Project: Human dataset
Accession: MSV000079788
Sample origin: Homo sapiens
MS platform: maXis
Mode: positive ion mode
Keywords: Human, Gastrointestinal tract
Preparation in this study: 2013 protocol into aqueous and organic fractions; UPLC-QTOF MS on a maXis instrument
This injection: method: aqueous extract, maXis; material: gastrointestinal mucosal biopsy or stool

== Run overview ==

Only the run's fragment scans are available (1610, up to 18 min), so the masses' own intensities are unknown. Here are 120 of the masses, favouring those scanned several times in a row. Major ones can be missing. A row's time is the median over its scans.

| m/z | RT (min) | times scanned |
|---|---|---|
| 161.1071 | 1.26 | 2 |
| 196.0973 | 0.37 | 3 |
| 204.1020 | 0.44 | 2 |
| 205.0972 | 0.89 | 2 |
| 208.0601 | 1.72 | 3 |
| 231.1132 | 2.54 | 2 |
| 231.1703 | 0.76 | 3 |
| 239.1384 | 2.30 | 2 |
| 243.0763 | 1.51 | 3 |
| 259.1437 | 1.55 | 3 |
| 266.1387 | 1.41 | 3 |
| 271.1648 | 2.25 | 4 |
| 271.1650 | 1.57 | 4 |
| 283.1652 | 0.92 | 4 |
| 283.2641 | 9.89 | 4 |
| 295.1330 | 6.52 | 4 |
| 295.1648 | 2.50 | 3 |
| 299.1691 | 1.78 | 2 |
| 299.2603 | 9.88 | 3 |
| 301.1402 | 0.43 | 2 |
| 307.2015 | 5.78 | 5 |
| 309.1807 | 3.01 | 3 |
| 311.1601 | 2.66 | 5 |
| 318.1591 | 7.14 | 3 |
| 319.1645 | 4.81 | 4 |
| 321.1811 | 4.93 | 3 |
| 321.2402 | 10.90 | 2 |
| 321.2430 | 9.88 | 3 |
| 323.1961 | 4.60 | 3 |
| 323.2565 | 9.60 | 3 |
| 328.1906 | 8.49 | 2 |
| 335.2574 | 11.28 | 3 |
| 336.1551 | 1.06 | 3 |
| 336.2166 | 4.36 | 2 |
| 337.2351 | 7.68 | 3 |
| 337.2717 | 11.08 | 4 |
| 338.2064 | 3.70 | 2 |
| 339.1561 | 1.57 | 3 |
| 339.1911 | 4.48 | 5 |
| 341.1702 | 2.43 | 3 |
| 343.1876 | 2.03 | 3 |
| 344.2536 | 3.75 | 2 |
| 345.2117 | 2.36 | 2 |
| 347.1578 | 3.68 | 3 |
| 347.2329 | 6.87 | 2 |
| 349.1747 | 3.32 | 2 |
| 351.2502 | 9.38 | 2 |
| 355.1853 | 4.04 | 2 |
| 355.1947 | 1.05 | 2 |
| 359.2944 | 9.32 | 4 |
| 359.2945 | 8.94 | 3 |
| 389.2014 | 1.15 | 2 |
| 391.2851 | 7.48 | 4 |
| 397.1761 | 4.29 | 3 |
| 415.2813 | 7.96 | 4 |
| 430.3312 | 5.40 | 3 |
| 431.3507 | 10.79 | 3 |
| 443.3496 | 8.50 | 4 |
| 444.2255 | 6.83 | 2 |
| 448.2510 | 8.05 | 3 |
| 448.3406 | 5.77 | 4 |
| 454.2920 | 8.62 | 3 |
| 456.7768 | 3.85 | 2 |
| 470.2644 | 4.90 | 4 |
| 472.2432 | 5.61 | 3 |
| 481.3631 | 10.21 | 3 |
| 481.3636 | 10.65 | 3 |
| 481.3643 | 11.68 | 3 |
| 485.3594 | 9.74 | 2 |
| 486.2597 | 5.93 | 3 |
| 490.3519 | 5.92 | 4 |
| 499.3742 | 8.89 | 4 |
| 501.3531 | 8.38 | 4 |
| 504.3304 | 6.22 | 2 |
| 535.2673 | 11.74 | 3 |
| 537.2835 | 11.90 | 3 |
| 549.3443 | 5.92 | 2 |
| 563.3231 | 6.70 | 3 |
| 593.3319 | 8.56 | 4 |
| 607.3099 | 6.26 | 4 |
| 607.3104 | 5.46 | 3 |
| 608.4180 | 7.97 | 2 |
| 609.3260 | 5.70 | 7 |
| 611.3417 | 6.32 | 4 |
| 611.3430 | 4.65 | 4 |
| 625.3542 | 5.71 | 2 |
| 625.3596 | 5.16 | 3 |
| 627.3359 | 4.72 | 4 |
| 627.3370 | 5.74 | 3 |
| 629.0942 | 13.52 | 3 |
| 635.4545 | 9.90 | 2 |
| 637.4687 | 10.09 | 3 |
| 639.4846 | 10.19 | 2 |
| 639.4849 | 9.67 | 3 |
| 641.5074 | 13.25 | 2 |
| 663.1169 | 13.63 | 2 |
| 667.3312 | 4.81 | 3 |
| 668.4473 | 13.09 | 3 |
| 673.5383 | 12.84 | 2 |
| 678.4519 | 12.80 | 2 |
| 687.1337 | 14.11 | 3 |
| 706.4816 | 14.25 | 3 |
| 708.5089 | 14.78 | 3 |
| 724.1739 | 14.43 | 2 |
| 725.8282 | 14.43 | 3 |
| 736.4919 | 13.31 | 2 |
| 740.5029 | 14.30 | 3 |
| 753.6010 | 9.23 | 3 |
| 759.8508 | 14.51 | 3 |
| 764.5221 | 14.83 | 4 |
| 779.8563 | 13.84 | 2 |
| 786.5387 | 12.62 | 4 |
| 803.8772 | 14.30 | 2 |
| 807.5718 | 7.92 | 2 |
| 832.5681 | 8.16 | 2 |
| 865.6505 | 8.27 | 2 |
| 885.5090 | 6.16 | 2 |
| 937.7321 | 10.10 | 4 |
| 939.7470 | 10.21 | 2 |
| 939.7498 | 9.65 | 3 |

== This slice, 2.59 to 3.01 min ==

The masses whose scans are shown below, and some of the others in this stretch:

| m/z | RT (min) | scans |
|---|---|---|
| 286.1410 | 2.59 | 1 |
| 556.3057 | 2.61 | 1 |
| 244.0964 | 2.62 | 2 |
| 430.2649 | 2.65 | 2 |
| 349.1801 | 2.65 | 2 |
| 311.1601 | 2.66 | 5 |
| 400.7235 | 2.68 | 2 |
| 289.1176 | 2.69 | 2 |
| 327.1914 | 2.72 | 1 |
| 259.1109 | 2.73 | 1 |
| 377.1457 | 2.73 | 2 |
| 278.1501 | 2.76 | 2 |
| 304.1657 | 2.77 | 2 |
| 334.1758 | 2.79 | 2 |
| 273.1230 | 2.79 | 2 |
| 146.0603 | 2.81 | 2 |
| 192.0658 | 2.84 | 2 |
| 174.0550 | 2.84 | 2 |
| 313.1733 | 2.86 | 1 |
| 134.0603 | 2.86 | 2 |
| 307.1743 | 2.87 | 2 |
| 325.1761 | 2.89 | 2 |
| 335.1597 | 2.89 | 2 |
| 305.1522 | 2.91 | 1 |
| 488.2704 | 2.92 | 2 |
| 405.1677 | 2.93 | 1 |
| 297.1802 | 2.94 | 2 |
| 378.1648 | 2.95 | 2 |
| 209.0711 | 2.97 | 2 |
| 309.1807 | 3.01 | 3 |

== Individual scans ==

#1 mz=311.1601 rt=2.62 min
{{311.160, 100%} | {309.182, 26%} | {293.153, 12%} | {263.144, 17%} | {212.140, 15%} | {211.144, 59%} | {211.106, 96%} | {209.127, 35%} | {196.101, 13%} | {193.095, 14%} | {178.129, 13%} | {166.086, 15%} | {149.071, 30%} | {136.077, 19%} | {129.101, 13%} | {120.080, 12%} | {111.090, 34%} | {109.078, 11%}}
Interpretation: C15H23N2O5+; most likely C15H22N2O5 as [M+H]+. No structure assigned. This scan alone may not settle the call. (p = 0.73).
Peak assignments: 311.160: C15H23N2O5+ precursor; 211.144: C11H19N2O2+ (loss of C4H4O3); 211.106: C10H15N2O3+ (loss of C5H8O2); 209.127: C11H17N2O2+ (loss of C4H6O3); 166.086: C9H12NO2+ (loss of C6H11NO3); 149.071: C8H9N2O+ (loss of C7H14O4); 136.077: C8H10NO+ (loss of C7H13NO4); 120.080: C8H10N+ (loss of C7H13NO5)

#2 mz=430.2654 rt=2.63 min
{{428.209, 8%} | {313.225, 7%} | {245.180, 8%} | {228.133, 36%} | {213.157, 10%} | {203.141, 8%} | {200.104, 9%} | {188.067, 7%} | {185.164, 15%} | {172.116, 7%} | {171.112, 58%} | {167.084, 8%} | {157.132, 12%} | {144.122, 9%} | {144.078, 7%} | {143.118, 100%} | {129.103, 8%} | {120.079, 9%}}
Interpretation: Ion formula probably C19H36N5O6+. (p = 0.59).
Peak assignments: 228.133: C10H18N3O3+; 188.067: C6H10N3O4+; 185.164: C10H21N2O+; 171.112: C8H15N2O2+; 143.118: C7H15N2O+; 129.103: C6H13N2O+

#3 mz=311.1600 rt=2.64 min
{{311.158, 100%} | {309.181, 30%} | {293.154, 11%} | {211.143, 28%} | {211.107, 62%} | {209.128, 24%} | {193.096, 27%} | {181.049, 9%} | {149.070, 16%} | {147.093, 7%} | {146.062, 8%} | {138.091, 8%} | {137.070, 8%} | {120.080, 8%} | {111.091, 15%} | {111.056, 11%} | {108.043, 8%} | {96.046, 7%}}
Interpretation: Ion formula probably C15H23N2O5+. (p = 0.59).
Peak assignments: 311.158: C15H23N2O5+ precursor; 211.143: C11H19N2O2+ (loss of C4H4O3); 211.107: C10H15N2O3+ (loss of C5H8O2); 209.128: C11H17N2O2+ (loss of C4H6O3); 181.049: C9H9O4+ (loss of C6H14N2O); 149.070: C8H9N2O+ (loss of C7H14O4); 138.091: C8H12NO+ (loss of C7H11NO4); 120.080: C8H10N+ (loss of C7H13NO5); 111.091: C6H11N2+; 111.056: C5H7N2O+

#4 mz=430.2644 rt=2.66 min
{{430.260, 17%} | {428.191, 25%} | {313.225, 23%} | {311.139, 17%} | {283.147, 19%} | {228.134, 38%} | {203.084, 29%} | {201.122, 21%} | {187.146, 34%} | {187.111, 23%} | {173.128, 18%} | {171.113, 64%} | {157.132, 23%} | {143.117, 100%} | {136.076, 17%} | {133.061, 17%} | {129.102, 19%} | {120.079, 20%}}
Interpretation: By mass alone: 129.102 C6H13N2O+. No formula scored well. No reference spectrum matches.

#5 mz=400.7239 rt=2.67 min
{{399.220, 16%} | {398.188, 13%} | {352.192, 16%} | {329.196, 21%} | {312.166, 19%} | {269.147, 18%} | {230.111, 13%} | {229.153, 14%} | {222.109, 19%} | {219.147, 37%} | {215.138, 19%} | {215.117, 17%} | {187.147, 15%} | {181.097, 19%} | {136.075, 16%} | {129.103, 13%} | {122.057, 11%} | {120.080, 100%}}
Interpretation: By mass alone: 129.103 C6H13N2O+, 120.080 C8H10N+. Commonly read as 120.080 (phenylalanine immonium), though other structures fit. No formula scored well. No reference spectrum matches.

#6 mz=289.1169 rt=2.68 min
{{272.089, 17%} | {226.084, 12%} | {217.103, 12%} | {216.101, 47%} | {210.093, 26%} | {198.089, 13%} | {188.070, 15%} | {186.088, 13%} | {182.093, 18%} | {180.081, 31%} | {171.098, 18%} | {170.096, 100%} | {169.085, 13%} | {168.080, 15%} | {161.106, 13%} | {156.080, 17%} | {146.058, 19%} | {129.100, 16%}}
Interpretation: C15H17N2O4+; most likely C15H16N2O4 as [M+H]+. No structure assigned. (p = 0.95).
Peak assignments: 216.101: C13H14NO2+ (loss of C2H3NO2); 198.089: C10H14O4+•; 188.070: C11H10NO2+ (loss of C4H7NO2); 182.093: C10H14O3+•; 180.081: C13H10N+ (loss of C2H7NO4); 170.096: C12H12N+ (loss of C3H5NO4); 168.080: C12H10N+ (loss of C3H7NO4); 161.106: C10H13N2+ (loss of C5H4O4); 156.080: C11H10N+ (loss of C4H7NO4)
Possible structures for C15H16N2O4 [M+H]+ (probability): O=C(O)CCC1NC(C(=O)O)Cc2c1[nH]c1ccccc21, p=0.49; O=C(O)CCC1(C(=O)O)NCCc2c1[nH]c1ccccc21, p=0.09; something else, p=0.42

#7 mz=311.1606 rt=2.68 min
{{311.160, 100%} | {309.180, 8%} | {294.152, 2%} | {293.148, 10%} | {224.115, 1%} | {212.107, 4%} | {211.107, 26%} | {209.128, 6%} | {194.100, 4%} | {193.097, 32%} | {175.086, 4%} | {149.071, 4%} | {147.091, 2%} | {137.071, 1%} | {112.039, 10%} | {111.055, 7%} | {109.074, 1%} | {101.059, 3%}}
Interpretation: Ion formula probably C15H23N2O5+. (p = 0.59).
Peak assignments: 311.160: C15H23N2O5+ precursor; 293.148: C15H21N2O4+ (loss of H2O); 212.107: C14H14NO+; 211.107: C10H15N2O3+ (loss of C5H8O2); 209.128: C11H17N2O2+ (loss of C4H6O3); 193.097: C10H13N2O2+ (loss of C5H10O3); 175.086: C10H11N2O+ (loss of C5H12O4); 149.071: C8H9N2O+ (loss of C7H14O4); 147.091: C9H11N2+ (loss of C6H12O5); 137.071: C7H9N2O+ (loss of C8H14O4); 112.039: C5H6NO2+ (loss of C10H17NO3); 111.055: C5H7N2O+; 101.059: C5H9O2+

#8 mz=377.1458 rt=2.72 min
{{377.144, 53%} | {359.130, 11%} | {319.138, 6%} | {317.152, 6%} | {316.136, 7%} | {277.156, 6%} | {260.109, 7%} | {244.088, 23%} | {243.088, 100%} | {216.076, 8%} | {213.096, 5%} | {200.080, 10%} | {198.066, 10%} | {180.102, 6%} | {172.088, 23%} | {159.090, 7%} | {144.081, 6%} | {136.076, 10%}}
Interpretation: Tentatively Riboflavin, Cc1cc2nc3c(=O)[nH]c(=O)nc-3n(CC(O)C(O)C(O)CO)c2cc1C (C17H20N4O6, [M+H]+). (p = 0.63).
Peak assignments: 377.144: C17H21N4O6+ precursor; 319.138: C15H19N4O4+ (loss of C2H2O2); 277.156: C15H21N2O3+ (loss of C2N2O3); 216.076: C11H10N3O2+ (loss of C6H11NO4); 200.080: C8H12N2O4+•; 198.066: C11H8N3O+ (loss of C6H13NO5); 180.102: C10H14NO2+ (loss of C7H7N3O4); 172.088: C10H10N3+; 144.081: C10H10N+; 136.076: C8H10NO+
Possible structures for C17H20N4O6 [M+H]+ (probability): Riboflavin, Cc1cc2nc3c(=O)[nH]c(=O)nc-3n(CC(O)C(O)C(O)CO)c2cc1C, p=0.63; Cc1cc2nc(-c3nnco3)c(=O)n(CC(O)C(O)C(O)CO)c2cc1C, p=0.09; Cc1cc2nc3[nH]c(=O)n(CC(O)C(O)C(O)CO)c(=O)c3nc2cc1C, p=0.07; Cc1cccc2c1nc1c(=O)n(C)c(=O)nc-1n2CC(O)C(O)C(O)CO, p=0.05; something else, p=0.16

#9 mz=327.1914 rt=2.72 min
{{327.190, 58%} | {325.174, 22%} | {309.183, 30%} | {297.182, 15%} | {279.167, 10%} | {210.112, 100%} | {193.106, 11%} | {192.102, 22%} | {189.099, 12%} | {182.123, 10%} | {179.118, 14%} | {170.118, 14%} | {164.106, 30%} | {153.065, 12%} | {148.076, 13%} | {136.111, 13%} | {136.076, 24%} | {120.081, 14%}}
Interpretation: Ion formula probably C16H27N2O5+. (p = 0.59).
Peak assignments: 327.190: C16H27N2O5+ precursor; 309.183: C16H25N2O4+ (loss of H2O); 297.182: C15H25N2O4+ (loss of CH2O); 210.112: C11H16NO3+ (loss of C5H11NO2); 192.102: C11H14NO2+ (loss of C5H13NO3); 179.118: C10H15N2O+ (loss of C6H12O4); 170.118: C9H16NO2+ (loss of C7H11NO3); 164.106: C10H14NO+ (loss of C6H13NO4); 153.065: C7H9N2O2+ (loss of C9H18O3); 148.076: C9H10NO+ (loss of C7H17NO4); 136.111: C9H14N+ (loss of C7H13NO5); 136.076: C8H10NO+ (loss of C8H17NO4); 120.081: C8H10N+

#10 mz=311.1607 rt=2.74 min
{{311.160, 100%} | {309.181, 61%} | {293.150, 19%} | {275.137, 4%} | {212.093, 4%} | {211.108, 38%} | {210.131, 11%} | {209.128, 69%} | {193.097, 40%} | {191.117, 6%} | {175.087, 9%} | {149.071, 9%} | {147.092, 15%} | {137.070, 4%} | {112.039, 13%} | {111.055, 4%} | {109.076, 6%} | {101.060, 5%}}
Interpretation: Ion formula probably C15H23N2O5+. This scan alone may not settle the call. (p = 0.60).
Peak assignments: 311.160: C15H23N2O5+ precursor; 293.150: C15H21N2O4+ (loss of H2O); 212.093: C10H14NO4+ (loss of C5H9NO); 211.108: C10H15N2O3+ (loss of C5H8O2); 209.128: C11H17N2O2+ (loss of C4H6O3); 193.097: C10H13N2O2+ (loss of C5H10O3); 191.117: C11H15N2O+ (loss of C4H8O4); 175.087: C10H11N2O+ (loss of C5H12O4); 149.071: C8H9N2O+ (loss of C7H14O4); 147.092: C9H11N2+ (loss of C6H12O5); 112.039: C5H6NO2+ (loss of C10H17NO3); 111.055: C5H7N2O+; 109.076: C6H9N2+; 101.060: C5H9O2+

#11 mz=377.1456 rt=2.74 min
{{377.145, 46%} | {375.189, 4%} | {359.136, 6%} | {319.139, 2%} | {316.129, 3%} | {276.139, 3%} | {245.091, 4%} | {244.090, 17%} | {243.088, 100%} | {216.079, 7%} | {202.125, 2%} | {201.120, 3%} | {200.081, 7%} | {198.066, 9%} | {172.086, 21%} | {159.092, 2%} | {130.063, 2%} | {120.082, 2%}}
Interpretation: Best structure, with high confidence: Riboflavin, Cc1cc2nc3c(=O)[nH]c(=O)nc-3n(CC(O)C(O)C(O)CO)c2cc1C (C17H20N4O6, [M+H]+). (p = 0.92).
Peak assignments: 377.145: C17H21N4O6+ precursor; 359.136: C17H19N4O5+ (loss of H2O); 200.081: C11H10N3O+ (loss of C6H11NO5); 198.066: C11H8N3O+ (loss of C6H13NO5); 172.086: C10H10N3+
Possible structures for C17H20N4O6 [M+H]+ (probability): Riboflavin, Cc1cc2nc3c(=O)[nH]c(=O)nc-3n(CC(O)C(O)C(O)CO)c2cc1C, p=0.92; something else, p=0.08

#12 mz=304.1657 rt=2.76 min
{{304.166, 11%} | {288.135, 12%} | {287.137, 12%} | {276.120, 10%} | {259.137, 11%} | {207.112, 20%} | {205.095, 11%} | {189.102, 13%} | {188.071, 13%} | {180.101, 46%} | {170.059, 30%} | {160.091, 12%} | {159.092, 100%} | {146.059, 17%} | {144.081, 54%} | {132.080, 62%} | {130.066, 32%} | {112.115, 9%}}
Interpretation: C16H22N3O3+; most likely C16H21N3O3 as [M+H]+. No structure assigned. (p = 0.81).
Peak assignments: 304.166: C16H22N3O3+ precursor; 288.135: C15H18N3O3+ (loss of CH4); 287.137: C16H19N2O3+ (loss of NH3); 207.112: C11H15N2O2+ (loss of C5H7NO); 189.102: C11H13N2O+ (loss of C5H9NO2); 188.071: C11H10NO2+ (loss of C5H12N2O); 180.101: C10H14NO2+ (loss of C6H8N2O); 159.092: C10H11N2+ (loss of C6H11NO3); 146.059: C9H8NO+ (loss of C7H14N2O2); 144.081: C10H10N+ (loss of C6H12N2O3); 132.080: C9H10N+ (loss of C7H12N2O3); 130.066: C9H8N+ (loss of C7H14N2O3)

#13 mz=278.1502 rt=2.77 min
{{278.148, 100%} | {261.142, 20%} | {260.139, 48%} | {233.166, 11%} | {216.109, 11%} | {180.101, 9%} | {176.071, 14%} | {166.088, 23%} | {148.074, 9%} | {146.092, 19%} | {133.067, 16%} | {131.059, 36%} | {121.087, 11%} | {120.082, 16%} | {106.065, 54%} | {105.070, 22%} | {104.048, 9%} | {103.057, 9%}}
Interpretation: Mass differences fit H2O to 260.139. Candidate ion formulas, none certain: C14H20N3O3+ 0.66. Top candidate: [M+H]+ of C14H19N3O3. Under C14H20N3O3+: fragments: 260.139 C14H18N3O2+, 180.101 C10H14NO2+, 176.071 C10H10NO2+, 146.092 C5H12N3O2+, 131.059 C8H7N2+, 106.065 C7H8N+, 105.070 C8H9+. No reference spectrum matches.

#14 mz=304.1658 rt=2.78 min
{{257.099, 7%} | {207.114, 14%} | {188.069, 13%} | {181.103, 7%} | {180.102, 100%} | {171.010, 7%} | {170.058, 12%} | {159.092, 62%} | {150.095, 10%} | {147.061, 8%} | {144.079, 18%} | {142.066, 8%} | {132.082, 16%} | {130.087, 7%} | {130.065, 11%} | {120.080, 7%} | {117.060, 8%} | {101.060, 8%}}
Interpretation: C16H22N3O3+; most likely C16H21N3O3 as [M+H]+. No structure assigned. (p = 0.81).
Peak assignments: 207.114: C11H15N2O2+ (loss of C5H7NO); 180.102: C10H14NO2+ (loss of C6H8N2O); 159.092: C10H11N2+ (loss of C6H11NO3); 130.087: C6H12NO2+ (loss of C10H10N2O); 130.065: C9H8N+ (loss of C7H14N2O3); 120.080: C8H10N+ (loss of C8H12N2O3); 101.060: C5H9O2+
Possible structures for C16H21N3O3 [M+H]+ (probability): tryptophylvaline, CC(C)C(NC(=O)C(N)Cc1c[nH]c2ccccc12)C(=O)O, p=0.20; Val-trp, CC(C)C(N)C(=O)NC(Cc1c[nH]c2ccccc12)C(=O)O, p=0.06; 2-(2-aminopentanoylamino)-3-(1H-indol-3-yl)propanoic acid, CCCC(N)C(=O)NC(Cc1c[nH]c2ccccc12)C(=O)O, p=0.04; CCCC(NC(=O)C(N)Cc1c[nH]c2ccccc12)C(=O)O (in silico), p=0.03; something else, p=0.67

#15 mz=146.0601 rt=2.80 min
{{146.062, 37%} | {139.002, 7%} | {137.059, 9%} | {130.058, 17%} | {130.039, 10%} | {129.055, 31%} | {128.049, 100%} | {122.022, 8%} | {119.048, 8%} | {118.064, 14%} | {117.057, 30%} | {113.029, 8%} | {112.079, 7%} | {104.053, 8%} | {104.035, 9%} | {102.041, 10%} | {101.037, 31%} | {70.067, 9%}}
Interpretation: The ion is C9H8NO+. This scan alone may not settle the call. (p = 0.98).
Peak assignments: 128.049: C9H6N+ (loss of H2O); 119.048: C8H7O+ (loss of HCN); 117.057: C8H7N+•

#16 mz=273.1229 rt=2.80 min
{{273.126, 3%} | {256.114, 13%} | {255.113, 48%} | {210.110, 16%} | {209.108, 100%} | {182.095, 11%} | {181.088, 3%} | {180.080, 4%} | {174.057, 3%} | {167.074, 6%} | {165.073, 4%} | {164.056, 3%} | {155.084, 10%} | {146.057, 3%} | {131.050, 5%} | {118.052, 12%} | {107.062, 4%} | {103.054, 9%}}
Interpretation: C15H17N2O3+; most likely C15H16N2O3 as [M+H]+. No structure assigned. (p = 0.97).
Peak assignments: 273.126: C15H17N2O3+ precursor; 255.113: C15H15N2O2+ (loss of H2O); 209.108: C14H13N2+ (loss of CH2O2 + H2O); 182.095: C13H12N+ (loss of C2H5NO3); 118.052: C7H6N2+•; 103.054: C8H7+ (loss of C7H10N2O3)

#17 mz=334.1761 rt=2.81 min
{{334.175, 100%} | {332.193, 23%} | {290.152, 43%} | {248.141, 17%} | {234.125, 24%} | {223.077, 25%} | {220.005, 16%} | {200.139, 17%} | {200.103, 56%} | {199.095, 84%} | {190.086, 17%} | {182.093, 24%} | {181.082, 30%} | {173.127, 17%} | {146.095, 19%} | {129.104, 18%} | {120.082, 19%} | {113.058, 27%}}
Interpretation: Candidate ion formulas, none certain: C17H24N3O4+ 0.29. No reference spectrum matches.

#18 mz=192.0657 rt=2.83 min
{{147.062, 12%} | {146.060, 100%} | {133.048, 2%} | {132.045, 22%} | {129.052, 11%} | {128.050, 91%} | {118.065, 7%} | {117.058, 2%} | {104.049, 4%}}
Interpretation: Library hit: (2-oxo-2,3-dihydro-1H-indol-3-yl)acetic acid; C10H9NO3; [M+H]+; c1cccc2c1N=C(O)C2CC(=O)O.
Peak assignments: 146.060: C9H8NO+ (loss of CH2O2); 132.045: C8H6NO+ (piece *C1C(O)=Nc2ccccc21); 128.050: C9H6N+ (loss of CH2O2 + H2O); 118.065: C8H8N+ (loss of C2H2O3); 104.049: C7H6N+ (loss of C3H4O3)

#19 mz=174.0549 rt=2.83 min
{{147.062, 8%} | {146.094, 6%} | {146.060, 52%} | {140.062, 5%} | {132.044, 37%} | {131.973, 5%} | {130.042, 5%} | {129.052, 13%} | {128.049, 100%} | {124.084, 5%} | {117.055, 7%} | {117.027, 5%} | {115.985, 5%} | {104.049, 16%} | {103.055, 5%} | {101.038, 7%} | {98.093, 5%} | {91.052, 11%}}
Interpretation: Elutes with scan 18, and the two masses fit one molecule, C10H9NO3, as [M+H]+ there and [M+H-H2O]+ here. So this ion is probably C10H8NO2+.
Peak assignments: 146.060: C9H8NO+ (loss of CO); 132.044: C8H6NO+ (loss of C2H2O); 128.049: C9H6N+ (loss of CH2O2); 104.049: C7H6N+ (loss of C3H2O2); 103.055: C8H7+ (loss of C2HNO2); 101.038: C8H5+ (loss of C2H3NO2)

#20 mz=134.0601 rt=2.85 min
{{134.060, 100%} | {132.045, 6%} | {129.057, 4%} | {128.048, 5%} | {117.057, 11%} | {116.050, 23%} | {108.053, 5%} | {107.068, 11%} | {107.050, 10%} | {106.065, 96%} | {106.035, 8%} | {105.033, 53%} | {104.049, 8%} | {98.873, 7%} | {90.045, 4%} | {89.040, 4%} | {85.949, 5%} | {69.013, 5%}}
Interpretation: C8H8NO+; most likely C8H7NO as [M+H]+. No structure assigned. (p = 0.77).
Peak assignments: 134.060: C8H8NO+ precursor; 117.057: C8H7N+•; 116.050: C8H6N+ (loss of H2O); 107.050: C7H7O+ (loss of HCN); 106.065: C7H8N+ (loss of CO); 105.033: C7H5O+ (loss of CH3N); 104.049: C7H6N+ (loss of CH2O)
Possible structures for C8H7NO [M+H]+ (probability): 2-Oxindole, O=C1Cc2ccccc2N1, p=0.22; 5-hydroxyindole, Oc1ccc2[nH]ccc2c1, p=0.06; 2H-1,2-benzoxazine, C1=Cc2ccccc2ON1, p=0.04; 4-Hydroxyindole, Oc1cccc2[nH]ccc12, p=0.03; something else, p=0.65

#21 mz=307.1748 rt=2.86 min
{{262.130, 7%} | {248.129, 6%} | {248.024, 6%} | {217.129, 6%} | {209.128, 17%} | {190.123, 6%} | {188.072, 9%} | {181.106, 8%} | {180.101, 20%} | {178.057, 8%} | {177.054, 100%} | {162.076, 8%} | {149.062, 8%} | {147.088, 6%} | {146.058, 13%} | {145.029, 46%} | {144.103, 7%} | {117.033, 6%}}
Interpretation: Ion formula probably C15H23N4O3+. The call may need more than this one scan. (p = 0.56).
Peak assignments: 248.129: C14H18NO3+ (loss of CH5N3); 217.129: C8H17N4O3+ (loss of C7H6); 209.128: C11H17N2O2+ (loss of C4H6N2O); 190.123: C12H16NO+ (loss of C3H7N3O2); 180.101: C10H14NO2+ (loss of C5H9N3O); 177.054: C10H9O3+ (loss of C5H14N4); 147.088: C4H11N4O2+ (loss of C11H12O); 146.058: C7H6N4+•; 145.029: C9H5O2+ (loss of C6H18N4O); 144.103: C7H14NO2+ (loss of C8H9N3O); 117.033: C8H5O+ (loss of C7H18N4O2)
Possible structures for C15H22N4O3 [M+H]+ (probability): Feruloyl agmatine, COc1cc(C=CC(=O)NCCCCNC(=N)N)ccc1O, p=0.36; COc1cc(C=CC(=O)NC(N)=NCCCCN)ccc1O, p=0.03; something else, p=0.61

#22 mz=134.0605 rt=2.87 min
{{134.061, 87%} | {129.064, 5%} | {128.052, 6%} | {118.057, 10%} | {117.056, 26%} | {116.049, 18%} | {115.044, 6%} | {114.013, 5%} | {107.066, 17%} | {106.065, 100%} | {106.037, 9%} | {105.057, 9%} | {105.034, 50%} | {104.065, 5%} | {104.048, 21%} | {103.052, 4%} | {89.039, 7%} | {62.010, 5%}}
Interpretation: Ion formula probably C8H8NO+. The call may need more than this one scan. (p = 0.54).
Peak assignments: 134.061: C8H8NO+ precursor; 116.049: C8H6N+ (loss of H2O); 106.065: C7H8N+ (loss of CO); 105.034: C7H5O+ (loss of CH3N); 89.039: C7H5+ (loss of CH3NO)
Possible structures for C8H7NO [M+H]+ (probability): 2-Oxindole, O=C1Cc2ccccc2N1, p=0.10; something else, p=0.90

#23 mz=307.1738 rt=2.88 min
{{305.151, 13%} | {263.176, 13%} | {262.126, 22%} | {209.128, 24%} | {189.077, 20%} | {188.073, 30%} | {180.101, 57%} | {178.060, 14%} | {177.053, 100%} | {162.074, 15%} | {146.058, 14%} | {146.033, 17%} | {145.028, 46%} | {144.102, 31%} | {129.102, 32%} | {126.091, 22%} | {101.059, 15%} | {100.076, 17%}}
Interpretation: By mass alone: 100.076 C5H10NO+. No formula scored well. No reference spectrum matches.

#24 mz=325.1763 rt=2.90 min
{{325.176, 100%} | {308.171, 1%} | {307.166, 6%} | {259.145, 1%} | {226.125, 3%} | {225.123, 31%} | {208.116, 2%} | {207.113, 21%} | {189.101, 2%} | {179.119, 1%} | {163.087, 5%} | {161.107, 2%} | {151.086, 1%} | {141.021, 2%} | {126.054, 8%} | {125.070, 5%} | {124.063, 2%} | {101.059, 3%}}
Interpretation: Ion formula probably C16H25N2O5+. This scan alone may not settle the call. (p = 0.74).
Peak assignments: 325.176: C16H25N2O5+ precursor; 307.166: C16H23N2O4+ (loss of H2O); 225.123: C11H17N2O3+ (loss of C5H8O2); 207.113: C11H15N2O2+ (loss of C5H10O3); 189.101: C11H13N2O+ (loss of C5H12O4); 179.119: C10H15N2O+ (loss of C6H10O4); 163.087: C9H11N2O+ (loss of C7H14O4); 161.107: C10H13N2+ (loss of C6H12O5); 151.086: C8H11N2O+ (loss of C8H14O4); 126.054: C6H8NO2+ (loss of C10H17NO3); 125.070: C6H9N2O+; 101.059: C5H9O2+

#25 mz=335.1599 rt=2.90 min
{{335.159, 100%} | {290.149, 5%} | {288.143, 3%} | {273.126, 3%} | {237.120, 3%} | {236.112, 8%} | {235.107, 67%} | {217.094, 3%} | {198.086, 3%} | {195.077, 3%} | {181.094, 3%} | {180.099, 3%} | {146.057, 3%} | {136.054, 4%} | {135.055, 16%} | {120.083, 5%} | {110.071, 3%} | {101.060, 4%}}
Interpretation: C17H23N2O5+; most likely C17H22N2O5 as [M+H]+. No structure assigned. (p = 0.83).
Peak assignments: 335.159: C17H23N2O5+ precursor; 235.107: C12H15N2O3+ (loss of C5H8O2); 195.077: C9H11N2O3+ (loss of C8H12O2); 135.055: C7H7N2O+; 101.060: C5H9O2+

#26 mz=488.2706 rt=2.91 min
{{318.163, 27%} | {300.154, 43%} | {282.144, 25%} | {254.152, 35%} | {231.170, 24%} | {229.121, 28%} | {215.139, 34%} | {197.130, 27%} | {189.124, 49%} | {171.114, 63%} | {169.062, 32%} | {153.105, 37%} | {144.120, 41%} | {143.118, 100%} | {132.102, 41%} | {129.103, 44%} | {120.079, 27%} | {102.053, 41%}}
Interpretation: C21H38N5O8+; most likely C21H37N5O8 as [M+H]+. No structure assigned. This scan alone may not settle the call. (p = 0.81).
Peak assignments: 318.163: C8H24N5O8+ (loss of C13H14); 300.154: C13H22N3O5+ (loss of C8H16N2O3); 282.144: C13H20N3O4+; 231.170: C11H23N2O3+; 215.139: C10H19N2O3+; 189.124: C8H17N2O3+; 143.118: C7H15N2O+; 132.102: C6H14NO2+; 129.103: C6H13N2O+

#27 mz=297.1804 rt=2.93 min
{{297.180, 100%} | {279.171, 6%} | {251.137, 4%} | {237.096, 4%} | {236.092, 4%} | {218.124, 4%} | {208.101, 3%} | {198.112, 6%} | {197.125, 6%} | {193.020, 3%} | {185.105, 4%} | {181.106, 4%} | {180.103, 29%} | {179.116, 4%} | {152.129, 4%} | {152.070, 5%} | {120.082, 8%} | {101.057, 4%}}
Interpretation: C15H25N2O4+; most likely C15H24N2O4 as [M+H]+. No structure assigned.

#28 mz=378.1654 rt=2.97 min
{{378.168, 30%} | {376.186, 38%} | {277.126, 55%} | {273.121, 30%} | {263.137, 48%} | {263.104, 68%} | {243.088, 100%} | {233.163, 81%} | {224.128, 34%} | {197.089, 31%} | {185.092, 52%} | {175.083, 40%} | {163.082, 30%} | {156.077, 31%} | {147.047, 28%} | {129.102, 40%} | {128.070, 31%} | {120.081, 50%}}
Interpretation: Ion formula probably C18H24N3O6+. This scan alone may not settle the call. (p = 0.78).
Peak assignments: 378.168: C18H24N3O6+ precursor; 273.121: C12H19NO6+•; 263.104: C13H15N2O4+ (loss of C5H9NO2); 243.088: C11H15O6+ (loss of C7H9N3); 224.128: C12H18NO3+ (loss of C6H6N2O3); 185.092: C8H13N2O3+ (loss of C10H11NO3); 156.077: C6H10N3O2+; 129.102: C6H13N2O+; 128.070: C6H10NO2+; 120.081: C8H10N+

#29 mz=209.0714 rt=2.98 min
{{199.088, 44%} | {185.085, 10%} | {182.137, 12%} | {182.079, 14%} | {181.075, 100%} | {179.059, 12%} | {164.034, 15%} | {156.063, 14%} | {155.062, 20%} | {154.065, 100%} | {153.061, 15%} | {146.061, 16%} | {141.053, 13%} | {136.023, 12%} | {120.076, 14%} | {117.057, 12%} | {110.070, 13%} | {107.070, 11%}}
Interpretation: The ion is C13H9N2O+. This scan alone may not settle the call.

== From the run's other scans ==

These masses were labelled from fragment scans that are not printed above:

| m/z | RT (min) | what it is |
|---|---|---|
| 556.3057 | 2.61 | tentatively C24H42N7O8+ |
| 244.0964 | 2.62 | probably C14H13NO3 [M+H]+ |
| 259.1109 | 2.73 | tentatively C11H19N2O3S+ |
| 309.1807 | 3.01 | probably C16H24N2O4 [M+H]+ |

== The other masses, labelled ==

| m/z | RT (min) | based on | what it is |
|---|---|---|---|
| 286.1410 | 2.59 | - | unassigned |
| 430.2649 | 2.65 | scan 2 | tentatively C19H36N5O6+ |
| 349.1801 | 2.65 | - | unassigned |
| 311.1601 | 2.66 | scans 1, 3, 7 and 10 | probably C15H22N2O5 [M+H]+ |
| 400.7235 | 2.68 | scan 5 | unassigned |
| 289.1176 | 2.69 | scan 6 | probably C15H16N2O4 [M+H]+ |
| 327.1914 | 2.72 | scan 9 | tentatively C16H27N2O5+ |
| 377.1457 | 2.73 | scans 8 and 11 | Riboflavin, C17H20N4O6 [M+H]+ |
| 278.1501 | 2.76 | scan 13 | unassigned |
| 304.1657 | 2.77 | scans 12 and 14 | probably C16H21N3O3 [M+H]+ |
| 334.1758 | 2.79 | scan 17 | unassigned |
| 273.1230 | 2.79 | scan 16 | probably C15H16N2O3 [M+H]+ |
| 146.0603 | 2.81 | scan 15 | probably C9H8NO+ |
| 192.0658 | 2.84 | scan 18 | putatively (2-oxo-2,3-dihydro-1H-indol-3-yl)acetic acid, C10H9NO3 [M+H]+ |
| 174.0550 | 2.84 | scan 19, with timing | probably [M+H-H2O]+ of the molecule that gives 192.0658 (putatively (2-oxo-2,3-dihydro-1H-indol-3-yl)acetic acid) |
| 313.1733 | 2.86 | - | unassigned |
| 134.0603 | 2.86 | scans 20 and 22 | probably C8H7NO [M+H]+ |
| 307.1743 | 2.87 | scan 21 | tentatively C15H23N4O3+ |
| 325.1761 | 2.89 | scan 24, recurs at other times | tentatively C16H25N2O5+ (perhaps background, or a peak's tail) |
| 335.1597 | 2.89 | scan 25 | probably C17H22N2O5 [M+H]+ |
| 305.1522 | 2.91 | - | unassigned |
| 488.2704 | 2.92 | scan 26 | probably C21H37N5O8 [M+H]+ |
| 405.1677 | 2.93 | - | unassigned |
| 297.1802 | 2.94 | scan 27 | probably C15H24N2O4 [M+H]+ |
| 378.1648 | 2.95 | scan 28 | tentatively C18H24N3O6+ |
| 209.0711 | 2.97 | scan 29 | probably C13H9N2O+ |

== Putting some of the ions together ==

- At 2.84 min, 2 masses probably come from one molecule, putatively (2-oxo-2,3-dihydro-1H-indol-3-yl)acetic acid (C10H9NO3): 192.0658 [M+H]+ and 174.0550 [M+H-H2O]+.